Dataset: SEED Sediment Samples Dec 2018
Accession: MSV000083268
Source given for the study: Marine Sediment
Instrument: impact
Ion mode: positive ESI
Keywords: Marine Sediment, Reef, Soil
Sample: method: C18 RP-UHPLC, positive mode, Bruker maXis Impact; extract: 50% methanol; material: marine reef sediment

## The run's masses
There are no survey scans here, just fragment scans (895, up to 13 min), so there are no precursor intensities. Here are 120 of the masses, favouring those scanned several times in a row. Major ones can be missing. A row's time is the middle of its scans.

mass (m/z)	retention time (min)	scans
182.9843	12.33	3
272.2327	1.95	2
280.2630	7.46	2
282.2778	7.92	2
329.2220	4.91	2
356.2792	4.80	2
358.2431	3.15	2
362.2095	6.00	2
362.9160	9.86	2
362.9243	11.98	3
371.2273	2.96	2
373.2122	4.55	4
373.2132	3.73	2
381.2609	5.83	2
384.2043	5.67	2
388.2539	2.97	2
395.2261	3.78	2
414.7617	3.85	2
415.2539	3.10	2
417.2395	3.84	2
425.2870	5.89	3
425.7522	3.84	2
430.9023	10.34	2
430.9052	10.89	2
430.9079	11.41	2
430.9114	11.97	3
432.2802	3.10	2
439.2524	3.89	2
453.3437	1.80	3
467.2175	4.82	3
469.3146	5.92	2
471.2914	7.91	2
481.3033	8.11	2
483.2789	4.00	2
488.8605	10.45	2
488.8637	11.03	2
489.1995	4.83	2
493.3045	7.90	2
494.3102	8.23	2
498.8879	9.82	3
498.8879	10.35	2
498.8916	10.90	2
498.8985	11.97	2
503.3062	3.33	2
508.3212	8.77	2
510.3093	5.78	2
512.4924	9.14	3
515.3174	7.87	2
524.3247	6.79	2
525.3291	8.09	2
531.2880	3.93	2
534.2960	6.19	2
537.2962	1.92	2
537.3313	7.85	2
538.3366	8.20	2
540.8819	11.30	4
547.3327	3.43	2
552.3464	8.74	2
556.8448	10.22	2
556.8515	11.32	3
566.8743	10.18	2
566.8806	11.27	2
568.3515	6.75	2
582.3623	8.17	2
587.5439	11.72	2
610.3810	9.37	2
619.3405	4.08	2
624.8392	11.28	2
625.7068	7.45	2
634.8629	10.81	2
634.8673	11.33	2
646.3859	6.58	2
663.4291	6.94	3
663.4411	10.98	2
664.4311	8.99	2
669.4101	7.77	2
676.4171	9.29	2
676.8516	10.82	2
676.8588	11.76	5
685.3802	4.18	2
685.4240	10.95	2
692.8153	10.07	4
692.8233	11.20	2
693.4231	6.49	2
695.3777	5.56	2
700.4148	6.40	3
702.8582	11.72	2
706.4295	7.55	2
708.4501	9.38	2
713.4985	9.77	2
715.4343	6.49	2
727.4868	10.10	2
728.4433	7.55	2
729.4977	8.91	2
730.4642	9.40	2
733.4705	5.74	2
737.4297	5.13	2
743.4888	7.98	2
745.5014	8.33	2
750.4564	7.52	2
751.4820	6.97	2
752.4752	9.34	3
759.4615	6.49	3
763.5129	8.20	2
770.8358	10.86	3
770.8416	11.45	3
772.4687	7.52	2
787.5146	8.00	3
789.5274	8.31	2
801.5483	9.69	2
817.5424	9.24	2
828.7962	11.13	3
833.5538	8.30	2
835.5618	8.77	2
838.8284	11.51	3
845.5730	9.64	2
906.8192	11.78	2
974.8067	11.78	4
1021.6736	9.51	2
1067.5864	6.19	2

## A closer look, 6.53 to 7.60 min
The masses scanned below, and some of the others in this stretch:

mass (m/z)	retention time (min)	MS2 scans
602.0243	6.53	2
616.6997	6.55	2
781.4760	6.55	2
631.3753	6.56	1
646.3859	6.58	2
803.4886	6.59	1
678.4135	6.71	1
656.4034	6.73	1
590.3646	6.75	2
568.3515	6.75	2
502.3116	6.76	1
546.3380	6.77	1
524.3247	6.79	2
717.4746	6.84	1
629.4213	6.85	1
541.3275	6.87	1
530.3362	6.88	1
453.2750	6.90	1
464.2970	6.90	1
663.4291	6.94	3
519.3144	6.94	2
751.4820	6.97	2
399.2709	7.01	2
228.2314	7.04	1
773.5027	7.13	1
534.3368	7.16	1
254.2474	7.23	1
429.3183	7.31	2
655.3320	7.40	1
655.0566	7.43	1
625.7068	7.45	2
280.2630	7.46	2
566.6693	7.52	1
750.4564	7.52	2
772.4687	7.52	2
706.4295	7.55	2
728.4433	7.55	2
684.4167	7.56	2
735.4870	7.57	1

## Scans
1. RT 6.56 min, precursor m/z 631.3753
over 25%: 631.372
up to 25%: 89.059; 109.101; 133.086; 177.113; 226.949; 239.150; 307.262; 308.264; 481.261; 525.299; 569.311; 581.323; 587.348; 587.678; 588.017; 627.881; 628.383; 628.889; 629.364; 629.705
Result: Fragments with one fitting formula: 133.086 C6H13O3+, 109.101 C8H13+. Often a marker: 133.086 (polyethylene glycol unit); isomers are possible.

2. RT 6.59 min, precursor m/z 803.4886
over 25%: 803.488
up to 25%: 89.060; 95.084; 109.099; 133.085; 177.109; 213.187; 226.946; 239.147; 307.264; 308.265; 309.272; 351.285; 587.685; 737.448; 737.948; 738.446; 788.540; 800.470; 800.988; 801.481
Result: Fragments with one fitting formula: 133.085 C6H13O3+, 89.060 C4H9O2+. Often a marker: 133.085 (polyethylene glycol unit), 89.060 (polyethylene glycol unit); isomers are possible.

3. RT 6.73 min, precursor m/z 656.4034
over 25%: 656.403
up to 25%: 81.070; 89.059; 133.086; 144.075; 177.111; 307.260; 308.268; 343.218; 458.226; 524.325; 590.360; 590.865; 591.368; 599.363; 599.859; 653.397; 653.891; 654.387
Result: Fragments with one fitting formula: 133.086 C6H13O3+, 81.070 C6H9+.

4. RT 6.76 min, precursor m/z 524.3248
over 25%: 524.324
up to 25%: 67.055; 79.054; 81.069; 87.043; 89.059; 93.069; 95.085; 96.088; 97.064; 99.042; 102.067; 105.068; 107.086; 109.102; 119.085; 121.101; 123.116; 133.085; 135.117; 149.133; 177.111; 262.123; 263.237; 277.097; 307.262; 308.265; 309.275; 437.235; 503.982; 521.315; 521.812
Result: Fragments with one fitting formula: 123.116 C9H15+, 121.101 C9H13+, 119.085 C9H11+, 107.086 C8H11+, 89.059 C4H9O2+, 81.069 C6H9+, 79.054 C6H7+. Often a marker: 89.059 (polyethylene glycol unit); isomers are possible.

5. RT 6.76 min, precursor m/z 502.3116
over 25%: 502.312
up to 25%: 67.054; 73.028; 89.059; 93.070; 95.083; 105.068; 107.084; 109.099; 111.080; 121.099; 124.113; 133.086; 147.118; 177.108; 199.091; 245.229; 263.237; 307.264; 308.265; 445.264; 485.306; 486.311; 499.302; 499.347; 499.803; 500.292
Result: Fragments with one fitting formula: 93.070 C7H9+, 89.059 C4H9O2+, 73.028 C3H5O2+, 67.054 C5H7+. Often a marker: 89.059 (polyethylene glycol unit); isomers are possible.

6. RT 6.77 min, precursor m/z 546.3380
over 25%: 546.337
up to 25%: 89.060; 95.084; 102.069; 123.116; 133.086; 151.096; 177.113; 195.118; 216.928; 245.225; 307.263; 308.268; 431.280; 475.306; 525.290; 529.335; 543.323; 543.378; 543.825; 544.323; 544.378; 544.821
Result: Fragments with one fitting formula: 133.086 C6H13O3+, 123.116 C9H15+, 89.060 C4H9O2+. Often a marker: 133.086 (polyethylene glycol unit), 89.060 (polyethylene glycol unit); isomers are possible.

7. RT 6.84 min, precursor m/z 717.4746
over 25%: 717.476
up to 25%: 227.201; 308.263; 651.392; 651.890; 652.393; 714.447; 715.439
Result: Tentative composition C44H66N2O4P+. A better scan would help confirm this.

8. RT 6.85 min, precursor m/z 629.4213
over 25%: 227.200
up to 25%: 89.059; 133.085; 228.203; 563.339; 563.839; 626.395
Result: Ranked ion formulas (unconfirmed): C41H57O5+, score 0.15.

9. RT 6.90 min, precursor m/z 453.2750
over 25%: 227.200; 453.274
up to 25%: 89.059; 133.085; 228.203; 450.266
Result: Tentatively Repaglinide, CCOc1cc(CC(=O)NC(CC(C)C)c2ccccc2N2CCCCC2)ccc1C(=O)O (C27H36N2O4, [M+H]+). A better scan would help confirm this. Estimated probability 0.56.
Chance of each structure for C27H36N2O4 [M+H]+:
  Repaglinide, CCOc1cc(CC(=O)NC(CC(C)C)c2ccccc2N2CCCCC2)ccc1C(=O)O (56%)
  none of these (44%)
Peaks:
  227.200 = C14H27O2+

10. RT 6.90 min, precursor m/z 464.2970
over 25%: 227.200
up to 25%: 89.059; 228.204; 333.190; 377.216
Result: Ranked ion formulas (unconfirmed): C21H42N3O8+, score 0.11.

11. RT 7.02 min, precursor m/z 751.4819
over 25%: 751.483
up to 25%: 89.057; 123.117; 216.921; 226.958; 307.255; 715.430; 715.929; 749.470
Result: Tentative composition C36H72NaO14+. A better scan would help confirm this.

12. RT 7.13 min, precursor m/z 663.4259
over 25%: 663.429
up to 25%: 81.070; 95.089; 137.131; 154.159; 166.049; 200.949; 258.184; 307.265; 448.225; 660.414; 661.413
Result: Fragments with one fitting formula: 154.159 C10H20N+, 81.070 C6H9+.

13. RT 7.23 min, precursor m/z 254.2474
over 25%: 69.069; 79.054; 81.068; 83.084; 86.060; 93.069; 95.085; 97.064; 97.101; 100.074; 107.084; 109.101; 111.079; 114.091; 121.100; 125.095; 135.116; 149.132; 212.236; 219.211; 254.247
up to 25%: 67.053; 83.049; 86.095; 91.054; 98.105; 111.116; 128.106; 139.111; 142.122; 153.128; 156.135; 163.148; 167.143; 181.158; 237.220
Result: The ion is C16H32NO+. Estimated probability 1.00.
Peaks:
  69.069 = C5H9+
  79.054 = C6H7+
  83.049 = C5H7O+
  86.060 = C4H8NO+
  91.054 = C7H7+
  93.069 = C7H9+
  95.085 = C7H11+
  97.064 = C6H9O+
  97.101 = C7H13+
  109.101 = C8H13+
  111.116 = C8H15+
  114.091 = C6H12NO+
  121.100 = C9H13+
  128.106 = C7H14NO+
  135.116 = C10H15+
  139.111 = C9H15O+
  142.122 = C8H16NO+
  153.128 = C10H17O+
  167.143 = C11H19O+ (C5H13N lost)
  181.158 = C12H21O+ (C4H11N lost)
  212.236 = C14H30N+ (C2H2O lost)
  219.211 = C16H27+ (H2O + NH3 lost)
  237.220 = C16H29O+ (NH3 lost)
  254.247 = C16H32NO+ (precursor)

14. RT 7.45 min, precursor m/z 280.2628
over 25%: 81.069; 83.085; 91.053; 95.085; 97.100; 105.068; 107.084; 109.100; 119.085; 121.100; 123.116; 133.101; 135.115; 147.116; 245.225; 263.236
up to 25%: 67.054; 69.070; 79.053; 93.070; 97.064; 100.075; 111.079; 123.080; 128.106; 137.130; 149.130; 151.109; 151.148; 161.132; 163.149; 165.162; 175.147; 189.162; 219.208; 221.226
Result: A weak lead: FA 18:2 amide, C18H33NO, [M+H]+. Estimated probability 0.56.
Peaks:
  67.054 = C5H7+
  69.070 = C5H9+
  81.069 = C6H9+
  83.085 = C6H11+
  91.053 = C7H7+
  93.070 = C7H9+
  95.085 = C7H11+
  97.100 = C7H13+
  100.075 = C5H10NO+
  107.084 = C8H11+
  119.085 = C9H11+
  123.080 = C8H11O+
  123.116 = C9H15+
  128.106 = C7H14NO+
  133.101 = C10H13+
  147.116 = C11H15+
  151.148 = C11H19+
  221.226 = C16H29+ (C2H5NO lost)
  245.225 = C18H29+ (H2O + NH3 lost)
  263.236 = C18H31O+ (NH3 lost)

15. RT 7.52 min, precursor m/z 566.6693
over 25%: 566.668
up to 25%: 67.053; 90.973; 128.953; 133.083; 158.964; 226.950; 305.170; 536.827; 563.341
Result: Likely inorganic or metal-containing ion. Estimated probability 0.65.

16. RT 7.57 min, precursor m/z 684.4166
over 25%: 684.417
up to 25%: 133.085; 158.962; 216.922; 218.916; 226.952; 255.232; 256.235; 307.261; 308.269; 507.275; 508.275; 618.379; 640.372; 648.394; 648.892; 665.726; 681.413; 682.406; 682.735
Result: Mass differences fit 2 H2O to 648.394. Fragments with one fitting formula: 133.085 C6H13O3+.

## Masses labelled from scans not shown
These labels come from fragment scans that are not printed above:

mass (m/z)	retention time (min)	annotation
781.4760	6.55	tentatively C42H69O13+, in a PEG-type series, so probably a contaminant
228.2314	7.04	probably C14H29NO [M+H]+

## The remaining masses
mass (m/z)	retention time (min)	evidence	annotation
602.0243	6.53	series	likely a PEG-type polymer or detergent, one of a series with steps of C2H4O
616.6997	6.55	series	likely a PEG-type polymer or detergent, one of a series with steps of C2H4O
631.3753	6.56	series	likely a PEG-type polymer or detergent, one of a series with steps of C2H4O
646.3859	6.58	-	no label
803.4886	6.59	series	likely a PEG-type polymer or detergent, one of a series with steps of C2H4O
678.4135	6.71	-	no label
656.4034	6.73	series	likely a PEG-type polymer or detergent, one of a series with steps of C2H4O
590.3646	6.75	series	likely a PEG-type polymer or detergent, one of a series with steps of C2H4O
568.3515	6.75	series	likely a PEG-type polymer or detergent, one of a series with steps of C2H4O
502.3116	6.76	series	likely a PEG-type polymer or detergent, one of a series with steps of C2H4O
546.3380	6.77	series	likely a PEG-type polymer or detergent, one of a series with steps of C2H4O
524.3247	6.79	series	likely a PEG-type polymer or detergent, one of a series with steps of C2H4O
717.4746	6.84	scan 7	tentatively C44H66N2O4P+
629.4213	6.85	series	likely a PEG-type polymer or detergent, one of a series with steps of C2H4O
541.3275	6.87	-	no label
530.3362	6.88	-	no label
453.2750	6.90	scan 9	tentatively Repaglinide, C27H36N2O4 [M+H]+
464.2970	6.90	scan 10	no label
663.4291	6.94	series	likely a PEG-type polymer or detergent, one of a series with steps of C2H4O
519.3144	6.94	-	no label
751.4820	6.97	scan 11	tentatively C36H72NaO14+, in a PEG-type series, so probably a contaminant
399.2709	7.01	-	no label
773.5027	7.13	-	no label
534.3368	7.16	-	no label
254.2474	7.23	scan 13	C16H32NO+
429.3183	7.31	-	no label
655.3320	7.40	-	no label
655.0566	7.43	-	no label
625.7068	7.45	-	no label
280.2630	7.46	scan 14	tentatively FA 18:2 amide, C18H33NO [M+H]+
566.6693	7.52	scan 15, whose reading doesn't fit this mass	no label
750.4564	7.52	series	likely a PEG-type polymer or detergent, one of a series with steps of C2H4O
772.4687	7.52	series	likely a PEG-type polymer or detergent, one of a series with steps of C2H4O
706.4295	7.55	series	likely a PEG-type polymer or detergent, one of a series with steps of C2H4O
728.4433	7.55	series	likely a PEG-type polymer or detergent, one of a series with steps of C2H4O
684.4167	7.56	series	likely a PEG-type polymer or detergent, one of a series with steps of C2H4O
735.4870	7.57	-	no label